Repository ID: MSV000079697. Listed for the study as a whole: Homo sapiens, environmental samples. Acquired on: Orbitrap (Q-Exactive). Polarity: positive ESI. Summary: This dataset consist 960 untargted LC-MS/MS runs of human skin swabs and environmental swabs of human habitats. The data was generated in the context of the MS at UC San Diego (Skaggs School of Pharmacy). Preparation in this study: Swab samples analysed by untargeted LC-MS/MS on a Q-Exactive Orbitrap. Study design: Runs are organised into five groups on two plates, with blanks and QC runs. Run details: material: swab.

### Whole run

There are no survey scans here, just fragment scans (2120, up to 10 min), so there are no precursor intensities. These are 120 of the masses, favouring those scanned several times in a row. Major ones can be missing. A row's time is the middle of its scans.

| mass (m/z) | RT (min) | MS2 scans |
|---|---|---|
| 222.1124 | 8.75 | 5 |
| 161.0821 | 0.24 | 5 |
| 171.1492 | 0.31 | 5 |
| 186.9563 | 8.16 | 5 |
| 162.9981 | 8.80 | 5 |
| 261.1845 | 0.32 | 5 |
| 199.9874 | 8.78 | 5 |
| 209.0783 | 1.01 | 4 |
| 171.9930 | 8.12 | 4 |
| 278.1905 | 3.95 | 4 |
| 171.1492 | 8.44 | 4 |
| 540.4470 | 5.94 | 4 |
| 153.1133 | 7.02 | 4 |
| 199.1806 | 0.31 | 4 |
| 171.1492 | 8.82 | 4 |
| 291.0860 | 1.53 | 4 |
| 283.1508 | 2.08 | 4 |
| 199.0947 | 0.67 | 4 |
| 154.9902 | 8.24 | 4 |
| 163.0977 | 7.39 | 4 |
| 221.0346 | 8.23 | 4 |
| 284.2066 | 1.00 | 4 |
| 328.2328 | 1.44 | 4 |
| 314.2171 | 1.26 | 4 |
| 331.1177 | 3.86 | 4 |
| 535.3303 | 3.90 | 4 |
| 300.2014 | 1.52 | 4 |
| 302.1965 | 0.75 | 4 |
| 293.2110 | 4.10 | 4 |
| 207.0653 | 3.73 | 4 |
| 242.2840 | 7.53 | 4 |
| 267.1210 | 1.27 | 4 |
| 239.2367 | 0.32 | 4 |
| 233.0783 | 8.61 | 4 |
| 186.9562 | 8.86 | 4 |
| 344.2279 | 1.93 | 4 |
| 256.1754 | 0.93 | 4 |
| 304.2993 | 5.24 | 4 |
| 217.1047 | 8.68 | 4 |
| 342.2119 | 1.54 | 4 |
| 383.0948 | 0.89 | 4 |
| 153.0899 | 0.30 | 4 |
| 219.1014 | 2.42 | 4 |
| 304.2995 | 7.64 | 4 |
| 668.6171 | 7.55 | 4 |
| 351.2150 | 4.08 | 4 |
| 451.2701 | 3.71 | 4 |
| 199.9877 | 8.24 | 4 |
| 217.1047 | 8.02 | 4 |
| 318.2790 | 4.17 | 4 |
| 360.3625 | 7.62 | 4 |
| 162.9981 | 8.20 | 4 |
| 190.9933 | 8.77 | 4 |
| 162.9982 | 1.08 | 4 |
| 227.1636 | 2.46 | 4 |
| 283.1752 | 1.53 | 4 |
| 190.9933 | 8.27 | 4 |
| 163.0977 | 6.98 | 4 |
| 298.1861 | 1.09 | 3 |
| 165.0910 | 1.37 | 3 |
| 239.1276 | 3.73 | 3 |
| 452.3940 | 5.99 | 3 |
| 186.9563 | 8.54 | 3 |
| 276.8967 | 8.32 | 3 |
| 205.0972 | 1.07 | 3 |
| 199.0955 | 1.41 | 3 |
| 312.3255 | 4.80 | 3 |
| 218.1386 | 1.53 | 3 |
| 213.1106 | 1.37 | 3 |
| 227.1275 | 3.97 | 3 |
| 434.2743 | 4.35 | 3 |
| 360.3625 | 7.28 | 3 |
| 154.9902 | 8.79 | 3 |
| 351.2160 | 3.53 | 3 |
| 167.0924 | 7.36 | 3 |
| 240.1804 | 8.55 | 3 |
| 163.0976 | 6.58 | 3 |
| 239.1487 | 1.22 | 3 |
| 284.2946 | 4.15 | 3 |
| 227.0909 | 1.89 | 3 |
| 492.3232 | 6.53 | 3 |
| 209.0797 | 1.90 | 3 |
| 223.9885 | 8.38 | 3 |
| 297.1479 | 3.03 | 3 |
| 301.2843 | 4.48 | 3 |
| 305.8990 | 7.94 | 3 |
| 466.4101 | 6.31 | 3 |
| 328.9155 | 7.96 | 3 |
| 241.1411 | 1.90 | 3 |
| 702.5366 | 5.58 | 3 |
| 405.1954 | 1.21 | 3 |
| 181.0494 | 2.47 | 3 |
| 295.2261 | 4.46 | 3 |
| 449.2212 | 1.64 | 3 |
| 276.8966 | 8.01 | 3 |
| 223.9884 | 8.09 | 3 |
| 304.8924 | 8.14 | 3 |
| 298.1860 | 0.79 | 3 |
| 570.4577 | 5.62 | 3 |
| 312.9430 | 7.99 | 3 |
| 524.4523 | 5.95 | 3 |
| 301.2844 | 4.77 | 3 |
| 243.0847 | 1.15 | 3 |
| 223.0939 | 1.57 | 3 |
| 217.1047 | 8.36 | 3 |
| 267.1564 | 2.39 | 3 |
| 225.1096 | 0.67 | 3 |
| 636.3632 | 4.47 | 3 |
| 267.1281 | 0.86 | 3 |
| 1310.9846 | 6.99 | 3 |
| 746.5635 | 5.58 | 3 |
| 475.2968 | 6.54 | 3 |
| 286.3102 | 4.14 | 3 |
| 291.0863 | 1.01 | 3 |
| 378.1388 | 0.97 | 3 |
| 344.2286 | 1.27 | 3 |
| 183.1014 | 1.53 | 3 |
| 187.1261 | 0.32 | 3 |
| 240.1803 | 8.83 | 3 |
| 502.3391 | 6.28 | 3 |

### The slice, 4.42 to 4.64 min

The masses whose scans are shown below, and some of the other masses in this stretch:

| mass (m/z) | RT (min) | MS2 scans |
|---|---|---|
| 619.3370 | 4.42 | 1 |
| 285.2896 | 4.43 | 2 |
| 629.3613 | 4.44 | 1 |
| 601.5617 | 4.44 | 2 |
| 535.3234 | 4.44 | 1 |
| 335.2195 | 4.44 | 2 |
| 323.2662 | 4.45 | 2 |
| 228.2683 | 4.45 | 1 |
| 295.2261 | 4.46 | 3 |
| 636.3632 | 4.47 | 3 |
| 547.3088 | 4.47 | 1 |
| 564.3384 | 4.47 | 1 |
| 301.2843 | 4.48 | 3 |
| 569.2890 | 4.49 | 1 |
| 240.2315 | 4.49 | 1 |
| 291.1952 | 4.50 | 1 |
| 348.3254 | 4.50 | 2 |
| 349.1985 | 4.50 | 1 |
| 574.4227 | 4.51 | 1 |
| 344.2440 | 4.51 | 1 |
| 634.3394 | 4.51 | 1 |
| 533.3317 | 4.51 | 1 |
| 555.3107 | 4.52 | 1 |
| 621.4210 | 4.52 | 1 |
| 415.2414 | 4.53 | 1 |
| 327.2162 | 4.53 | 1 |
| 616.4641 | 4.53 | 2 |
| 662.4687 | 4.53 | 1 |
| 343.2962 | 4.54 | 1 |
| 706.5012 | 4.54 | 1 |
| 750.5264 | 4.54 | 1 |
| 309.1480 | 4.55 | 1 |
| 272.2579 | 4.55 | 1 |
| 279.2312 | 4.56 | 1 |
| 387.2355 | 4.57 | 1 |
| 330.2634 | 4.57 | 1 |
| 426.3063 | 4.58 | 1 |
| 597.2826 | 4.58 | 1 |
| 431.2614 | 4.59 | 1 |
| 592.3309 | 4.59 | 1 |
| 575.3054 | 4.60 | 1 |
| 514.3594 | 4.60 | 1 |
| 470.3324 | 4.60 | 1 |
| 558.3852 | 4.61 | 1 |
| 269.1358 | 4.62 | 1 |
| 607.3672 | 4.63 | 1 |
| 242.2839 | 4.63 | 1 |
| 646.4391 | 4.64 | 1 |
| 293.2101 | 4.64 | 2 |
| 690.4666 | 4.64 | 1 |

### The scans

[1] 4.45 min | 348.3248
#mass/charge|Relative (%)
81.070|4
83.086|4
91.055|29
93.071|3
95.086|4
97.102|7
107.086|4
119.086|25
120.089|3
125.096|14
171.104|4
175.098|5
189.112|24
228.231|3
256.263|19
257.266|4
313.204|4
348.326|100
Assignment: Fragment formulas: 256.263 C16H34NO+, 125.096 C8H13O+, 119.086 C9H11+, 91.055 C7H7+. Ion formula C23H42NO+; adduct and structure open. Estimated probability 0.97.

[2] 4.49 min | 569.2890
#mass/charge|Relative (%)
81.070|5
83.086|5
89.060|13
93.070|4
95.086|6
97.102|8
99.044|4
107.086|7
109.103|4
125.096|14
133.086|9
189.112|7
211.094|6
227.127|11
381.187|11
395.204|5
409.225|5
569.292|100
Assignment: Small ions: 125.096 C8H13O+, 107.086 C8H11+, 97.102 C7H13+, 95.086 C7H11+, 89.060 C4H9O2+. Commonly read as 89.060 (polyethylene glycol unit), though other structures fit.

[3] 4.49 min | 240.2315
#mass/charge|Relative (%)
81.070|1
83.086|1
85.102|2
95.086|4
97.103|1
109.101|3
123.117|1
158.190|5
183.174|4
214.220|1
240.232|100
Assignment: Fragment formulas: 183.174 C12H23O+, 158.190 C10H24N+, 109.101 C8H13+, 95.086 C7H11+. Ion formula C15H30NO+; adduct and structure open. Estimated probability 0.97.

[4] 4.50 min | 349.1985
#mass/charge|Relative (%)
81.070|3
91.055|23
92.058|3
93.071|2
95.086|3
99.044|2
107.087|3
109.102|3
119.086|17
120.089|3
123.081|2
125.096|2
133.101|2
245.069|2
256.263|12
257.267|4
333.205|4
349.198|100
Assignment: Small ions: 119.086 C9H11+, 109.102 C8H13+, 95.086 C7H11+, 91.055 C7H7+, 81.070 C6H9+. Commonly read as 91.055 (benzyl or tropylium), though other structures fit.

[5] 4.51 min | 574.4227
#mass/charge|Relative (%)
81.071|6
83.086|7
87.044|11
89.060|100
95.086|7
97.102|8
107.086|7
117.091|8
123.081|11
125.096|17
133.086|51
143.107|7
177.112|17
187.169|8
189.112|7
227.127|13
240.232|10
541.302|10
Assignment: Small ions: 123.081 C8H11O+, 117.091 C6H13O2+, 97.102 C7H13+, 89.060 C4H9O2+, 87.044 C4H7O2+. Commonly read as 89.060 (polyethylene glycol unit), though other structures fit.

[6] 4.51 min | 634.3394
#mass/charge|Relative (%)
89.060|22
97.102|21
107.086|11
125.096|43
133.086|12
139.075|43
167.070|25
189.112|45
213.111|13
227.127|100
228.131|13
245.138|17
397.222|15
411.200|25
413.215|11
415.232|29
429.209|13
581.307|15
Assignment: Assigned product ions: 227.127 C12H19O4+, 189.112 C9H17O4+, 139.075 C8H11O2+, 125.096 C8H13O+. Tentative composition C30H52NO13+. Estimated probability 0.69.

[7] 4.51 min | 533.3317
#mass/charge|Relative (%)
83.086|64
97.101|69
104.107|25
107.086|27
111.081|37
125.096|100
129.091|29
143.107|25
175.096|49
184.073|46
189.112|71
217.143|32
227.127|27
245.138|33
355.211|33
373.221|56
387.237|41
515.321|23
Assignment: Fragments: 189.112 C9H17O4+, 125.096 C8H13O+. Level 4: C27H48O10 | [M+H]+.

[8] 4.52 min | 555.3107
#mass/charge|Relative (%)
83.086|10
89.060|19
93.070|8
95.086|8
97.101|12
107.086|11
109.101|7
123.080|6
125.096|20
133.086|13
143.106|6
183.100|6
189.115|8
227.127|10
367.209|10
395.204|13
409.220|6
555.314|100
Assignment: Tentative composition C27H48NaO10+.

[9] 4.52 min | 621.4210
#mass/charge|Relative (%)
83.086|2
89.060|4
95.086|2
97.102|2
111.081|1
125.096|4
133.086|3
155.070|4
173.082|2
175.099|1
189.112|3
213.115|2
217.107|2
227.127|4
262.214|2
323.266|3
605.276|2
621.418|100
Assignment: [M+Na]+ of C30H62O11; probably PPG (10), CC(O)COC(C)COC(C)COC(C)COC(C)COC(C)COC(C)COC(C)COC(C)COC(C)CO or a near isomer. Another ion of the same compound would help confirm this. Estimated probability 0.72.

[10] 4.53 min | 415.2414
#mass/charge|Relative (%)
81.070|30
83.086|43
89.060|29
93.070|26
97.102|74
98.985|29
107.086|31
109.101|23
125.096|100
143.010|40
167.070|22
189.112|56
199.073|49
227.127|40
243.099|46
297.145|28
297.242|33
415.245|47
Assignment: Small ions: 107.086 C8H11+, 97.102 C7H13+, 89.060 C4H9O2+, 83.086 C6H11+, 81.070 C6H9+. Commonly read as 89.060 (polyethylene glycol unit), though other structures fit.

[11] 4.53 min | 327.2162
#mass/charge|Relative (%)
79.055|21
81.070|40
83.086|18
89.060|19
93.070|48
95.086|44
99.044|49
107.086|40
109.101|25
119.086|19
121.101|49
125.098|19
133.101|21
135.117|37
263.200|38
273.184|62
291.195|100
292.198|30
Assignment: Fragment formulas: 291.195 C18H27O3+, 273.184 C18H25O2+, 121.101 C9H13+, 99.044 C5H7O2+. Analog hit: FA 18:2;O3 | [M+H-H2O]+ | delta +15.9949 | +O. That gives C18H31O5+. Treat the relationship as a lead only.

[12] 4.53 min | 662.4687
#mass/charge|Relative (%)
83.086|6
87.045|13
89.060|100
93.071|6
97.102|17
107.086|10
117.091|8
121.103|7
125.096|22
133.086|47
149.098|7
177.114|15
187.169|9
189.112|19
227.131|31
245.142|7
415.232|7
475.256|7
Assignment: Small ions: 125.096 C8H13O+, 107.086 C8H11+, 97.102 C7H13+, 89.060 C4H9O2+, 87.045 C4H7O2+. Commonly read as 89.060 (polyethylene glycol unit), though other structures fit.

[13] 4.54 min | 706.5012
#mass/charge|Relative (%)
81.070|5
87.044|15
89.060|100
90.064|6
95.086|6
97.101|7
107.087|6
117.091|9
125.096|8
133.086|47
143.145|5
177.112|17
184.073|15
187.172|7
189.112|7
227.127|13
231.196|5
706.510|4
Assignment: Candidate ion formulas, none certain: C37H73NO9P+ 0.71. If right, neutral C37H72NO9P, [M+H]+. Under C37H73NO9P+: assigned ions: 184.073 C5H15NO4P+, 87.044 C4H7O2+.

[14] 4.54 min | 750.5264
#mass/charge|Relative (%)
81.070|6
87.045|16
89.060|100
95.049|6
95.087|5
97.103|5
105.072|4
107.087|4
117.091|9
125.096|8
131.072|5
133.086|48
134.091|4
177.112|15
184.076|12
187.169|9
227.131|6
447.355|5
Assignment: Small ions: 125.096 C8H13O+, 117.091 C6H13O2+, 95.049 C6H7O+, 89.060 C4H9O2+, 87.045 C4H7O2+. Commonly read as 89.060 (polyethylene glycol unit), though other structures fit.

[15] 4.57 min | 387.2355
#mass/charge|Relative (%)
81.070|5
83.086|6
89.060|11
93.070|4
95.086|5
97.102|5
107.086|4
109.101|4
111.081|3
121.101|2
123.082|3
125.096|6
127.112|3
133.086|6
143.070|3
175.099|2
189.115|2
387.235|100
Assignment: Tentative composition C18H36NaO7+. Another ion of the same compound would help confirm this. Estimated probability 0.69.

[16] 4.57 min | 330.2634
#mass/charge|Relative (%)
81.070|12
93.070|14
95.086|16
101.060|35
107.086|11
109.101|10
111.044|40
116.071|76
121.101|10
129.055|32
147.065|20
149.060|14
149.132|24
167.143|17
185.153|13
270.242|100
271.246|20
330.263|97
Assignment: Losses from the precursor: C2H4O2 to 270.242. Ion formula C18H36NO4+; adduct and structure open. This scan alone may not settle the call. Estimated probability 0.95.
Possible structures for C18H35NO4 [M+H]+ (probability): CCCCCCCCCCCCNC(C(=O)O)C(C)OC(C)=O (0.20); 3-[2-carboxyethyl(dodecyl)amino]propanoic acid, CCCCCCCCCCCCN(CCC(=O)O)CCC(=O)O (0.08); not listed (0.72)

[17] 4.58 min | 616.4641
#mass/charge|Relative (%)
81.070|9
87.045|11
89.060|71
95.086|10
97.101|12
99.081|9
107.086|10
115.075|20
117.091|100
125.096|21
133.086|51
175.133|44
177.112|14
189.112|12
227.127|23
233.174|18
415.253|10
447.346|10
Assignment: Appears at about the same time as scan 9, and together they fit one molecule, C30H62O11, as [M+Na]+ there and [M+NH4]+ here. Assigned product ions: 175.133 C9H19O3+, 117.091 C6H13O2+, 89.060 C4H9O2+. Tentatively PPG (10), CC(O)COC(C)COC(C)COC(C)COC(C)COC(C)COC(C)COC(C)COC(C)COC(C)CO or a related isomer (C30H62O11, [M+NH4]+). Estimated probability 0.51.
Possible structures for C30H62O11 [M+NH4]+ (probability): PPG (10), CC(O)COC(C)COC(C)COC(C)COC(C)COC(C)COC(C)COC(C)COC(C)COC(C)CO (0.18); not listed (0.82)

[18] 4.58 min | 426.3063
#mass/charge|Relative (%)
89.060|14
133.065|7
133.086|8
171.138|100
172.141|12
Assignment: Assigned product ions: 171.138 C10H19O2+, 133.065 C9H9O+, 89.060 C4H9O2+. Tentatively CCCCCCCC(=O)OCCOCCOCCOCCOCCOCCO (C20H40O8, [M+NH4]+). Estimated probability 0.52.
Possible structures for C20H40O8 [M+NH4]+ (probability): CCCCCCCC(=O)OCCOCCOCCOCCOCCOCCO (0.52); not listed (0.48)

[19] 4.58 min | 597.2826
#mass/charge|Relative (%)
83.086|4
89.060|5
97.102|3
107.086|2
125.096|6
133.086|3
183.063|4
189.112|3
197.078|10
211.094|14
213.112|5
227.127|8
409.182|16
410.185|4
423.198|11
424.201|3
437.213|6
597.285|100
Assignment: Small ions: 107.086 C8H11+, 97.102 C7H13+, 89.060 C4H9O2+, 83.086 C6H11+. Commonly read as 89.060 (polyethylene glycol unit), though other structures fit. Candidate ion formulas, none certain: C35H42NaO7+ 0.11.

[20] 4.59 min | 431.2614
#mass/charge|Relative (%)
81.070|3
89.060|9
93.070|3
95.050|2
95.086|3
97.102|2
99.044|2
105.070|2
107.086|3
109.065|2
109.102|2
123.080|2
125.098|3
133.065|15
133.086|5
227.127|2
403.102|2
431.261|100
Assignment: Elutes with scan 18, and the two masses fit one molecule, C20H40O8, as [M+NH4]+ there and [M+Na]+ here. So this ion is probably C20H40NaO8+.

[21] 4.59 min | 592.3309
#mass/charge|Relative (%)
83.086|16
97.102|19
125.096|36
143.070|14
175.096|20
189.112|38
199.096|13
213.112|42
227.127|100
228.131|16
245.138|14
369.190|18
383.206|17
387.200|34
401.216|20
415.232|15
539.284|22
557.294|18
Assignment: Losses from the precursor: H2O + NH3 to 557.294. Assigned ions: 539.284 C28H43O10+, 387.200 C19H31O8+, 227.127 C12H19O4+, 213.112 C11H17O4+, 189.112 C9H17O4+, 125.096 C8H13O+. Tentative composition C28H50NO12+.

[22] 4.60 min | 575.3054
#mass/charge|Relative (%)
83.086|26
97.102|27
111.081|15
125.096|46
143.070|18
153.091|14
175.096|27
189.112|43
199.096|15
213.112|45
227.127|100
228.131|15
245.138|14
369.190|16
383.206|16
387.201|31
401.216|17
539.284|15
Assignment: Losses from the precursor: 2 H2O to 539.284. Fragment formulas: 227.127 C12H19O4+, 213.112 C11H17O4+, 125.096 C8H13O+. Tentative composition C28H47O12+.

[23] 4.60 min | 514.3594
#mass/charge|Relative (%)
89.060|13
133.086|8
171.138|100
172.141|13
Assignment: Fragment formulas: 171.138 C10H19O2+, 89.060 C4H9O2+. Tentatively CCCCCCCC(=O)OCCOCCOCCOCCOCCOCCOCCOCCO (C24H48O10, [M+NH4]+). Estimated probability 0.69. Likely class: Fatty Acyls.
Possible structures for C24H48O10 [M+NH4]+ (probability): CCCCCCCC(=O)OCCOCCOCCOCCOCCOCCOCCOCCO (0.69); not listed (0.31)

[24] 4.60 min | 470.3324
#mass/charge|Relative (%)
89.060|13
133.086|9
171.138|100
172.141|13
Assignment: Assigned product ions: 171.138 C10H19O2+, 89.060 C4H9O2+. [M+NH4]+ of C22H44O9, probably CCCCCCCC(=O)OCCOCCOCCOCCOCCOCCOCCO. Estimated probability 0.73. Likely class: Fatty Acyls.
Possible structures for C22H44O9 [M+NH4]+ (probability): CCCCCCCC(=O)OCCOCCOCCOCCOCCOCCOCCO (0.73); not listed (0.27)

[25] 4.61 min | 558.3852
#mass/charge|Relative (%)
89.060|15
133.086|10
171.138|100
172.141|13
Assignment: Peaks explained: 171.138 C10H19O2+, 89.060 C4H9O2+. [M+NH4]+ of C26H52O11, probably CCCCCCCC(=O)OCCOCCOCCOCCOCCOCCOCCOCCOCCO. Estimated probability 0.74.
Possible structures for C26H52O11 [M+NH4]+ (probability): CCCCCCCC(=O)OCCOCCOCCOCCOCCOCCOCCOCCOCCO (0.74); CCCCC(CC)C(=O)OCCOCCOCCOCCOCCOCCOCCOCCOCCO (0.05); not listed (0.21)

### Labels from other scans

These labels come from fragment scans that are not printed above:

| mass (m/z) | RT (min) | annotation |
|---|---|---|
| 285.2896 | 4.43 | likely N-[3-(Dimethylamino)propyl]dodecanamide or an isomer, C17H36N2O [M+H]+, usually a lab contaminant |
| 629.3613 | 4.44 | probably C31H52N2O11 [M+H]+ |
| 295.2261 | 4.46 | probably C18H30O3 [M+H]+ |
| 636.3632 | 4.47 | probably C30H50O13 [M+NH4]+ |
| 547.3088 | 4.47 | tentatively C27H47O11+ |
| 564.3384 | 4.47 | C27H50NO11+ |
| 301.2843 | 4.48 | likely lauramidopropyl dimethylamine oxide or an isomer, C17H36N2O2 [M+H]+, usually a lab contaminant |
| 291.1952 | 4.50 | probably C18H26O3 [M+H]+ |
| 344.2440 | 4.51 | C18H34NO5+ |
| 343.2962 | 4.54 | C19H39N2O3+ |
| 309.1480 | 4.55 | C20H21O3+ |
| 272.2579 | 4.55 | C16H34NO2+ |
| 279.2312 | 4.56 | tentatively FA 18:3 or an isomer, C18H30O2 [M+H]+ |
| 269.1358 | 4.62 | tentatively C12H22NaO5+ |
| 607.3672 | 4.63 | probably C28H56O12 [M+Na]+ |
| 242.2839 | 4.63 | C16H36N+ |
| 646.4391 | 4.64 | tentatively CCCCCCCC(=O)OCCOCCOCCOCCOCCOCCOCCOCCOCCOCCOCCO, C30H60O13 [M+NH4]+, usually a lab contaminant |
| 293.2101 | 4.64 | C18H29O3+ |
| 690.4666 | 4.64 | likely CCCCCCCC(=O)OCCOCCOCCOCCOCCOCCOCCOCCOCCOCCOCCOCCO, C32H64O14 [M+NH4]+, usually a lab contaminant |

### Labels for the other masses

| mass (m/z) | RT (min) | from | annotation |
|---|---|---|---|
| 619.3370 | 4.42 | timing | probably [M+H]+ of the molecule that gives 636.3632 (C30H50O13) |
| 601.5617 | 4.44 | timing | probably [2M+H]+ of the molecule that gives 301.2843 (likely lauramidopropyl dimethylamine oxide or an isomer), usually a lab contaminant |
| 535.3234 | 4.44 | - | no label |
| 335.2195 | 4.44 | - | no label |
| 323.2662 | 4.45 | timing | probably [M+Na]+ of the molecule that gives 301.2843 (likely lauramidopropyl dimethylamine oxide or an isomer), usually a lab contaminant |
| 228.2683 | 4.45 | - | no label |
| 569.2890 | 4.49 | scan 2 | no label |
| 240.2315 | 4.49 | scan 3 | C15H30NO+ |
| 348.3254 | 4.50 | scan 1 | C23H42NO+ |
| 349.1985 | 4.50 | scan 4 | no label |
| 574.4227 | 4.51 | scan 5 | no label |
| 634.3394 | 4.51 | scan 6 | tentatively C30H52NO13+ |
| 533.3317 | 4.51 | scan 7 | probably C27H48O10 [M+H]+ |
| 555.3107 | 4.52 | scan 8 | tentatively C27H48NaO10+ |
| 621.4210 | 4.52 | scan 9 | likely PPG (10) or an isomer, C30H62O11 [M+Na]+, usually a lab contaminant |
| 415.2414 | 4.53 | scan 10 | no label |
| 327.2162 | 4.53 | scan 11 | C18H31O5+ |
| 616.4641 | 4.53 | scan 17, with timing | probably [M+NH4]+ of the molecule that gives 621.4210 (likely PPG (10) or an isomer), usually a lab contaminant |
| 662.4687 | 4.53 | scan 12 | no label |
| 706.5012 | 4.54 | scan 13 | no label |
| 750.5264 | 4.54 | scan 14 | no label |
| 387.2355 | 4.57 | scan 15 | tentatively C18H36NaO7+ |
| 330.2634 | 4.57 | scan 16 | probably C18H36NO4+ |
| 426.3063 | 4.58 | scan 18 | tentatively CCCCCCCC(=O)OCCOCCOCCOCCOCCOCCO, C20H40O8 [M+NH4]+, usually a lab contaminant |
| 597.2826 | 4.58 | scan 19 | no label |
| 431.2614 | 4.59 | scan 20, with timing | probably [M+Na]+ of the molecule that gives 426.3063 (tentatively CCCCCCCC(=O)OCCOCCOCCOCCOCCOCCO), usually a lab contaminant |
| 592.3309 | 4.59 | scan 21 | tentatively C28H50NO12+ |
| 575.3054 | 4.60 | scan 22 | tentatively C28H47O12+ |
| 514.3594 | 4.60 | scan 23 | tentatively CCCCCCCC(=O)OCCOCCOCCOCCOCCOCCOCCOCCO, C24H48O10 [M+NH4]+, usually a lab contaminant |
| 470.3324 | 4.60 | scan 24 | likely CCCCCCCC(=O)OCCOCCOCCOCCOCCOCCOCCO, C22H44O9 [M+NH4]+, usually a lab contaminant |
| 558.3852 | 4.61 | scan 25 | likely CCCCCCCC(=O)OCCOCCOCCOCCOCCOCCOCCOCCOCCO, C26H52O11 [M+NH4]+, usually a lab contaminant |

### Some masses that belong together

- At 4.47 min, 2 masses probably come from one molecule, C30H50O13: 636.3632 [M+NH4]+ and 619.3370 [M+H]+.
- At 4.48 min, 3 masses probably come from one molecule, likely lauramidopropyl dimethylamine oxide or an isomer (C17H36N2O2), usually a lab contaminant: 301.2843 [M+H]+, 323.2662 [M+Na]+ and 601.5617 [2M+H]+.
- At 4.52 min, 2 masses probably come from one molecule, likely PPG (10) or an isomer (C30H62O11), usually a lab contaminant: 621.4210 [M+Na]+ and 616.4641 [M+NH4]+.
- At 4.58 min, 2 masses probably come from one molecule, tentatively CCCCCCCC(=O)OCCOCCOCCOCCOCCOCCO (C20H40O8), usually a lab contaminant: 426.3063 [M+NH4]+ and 431.2614 [M+Na]+.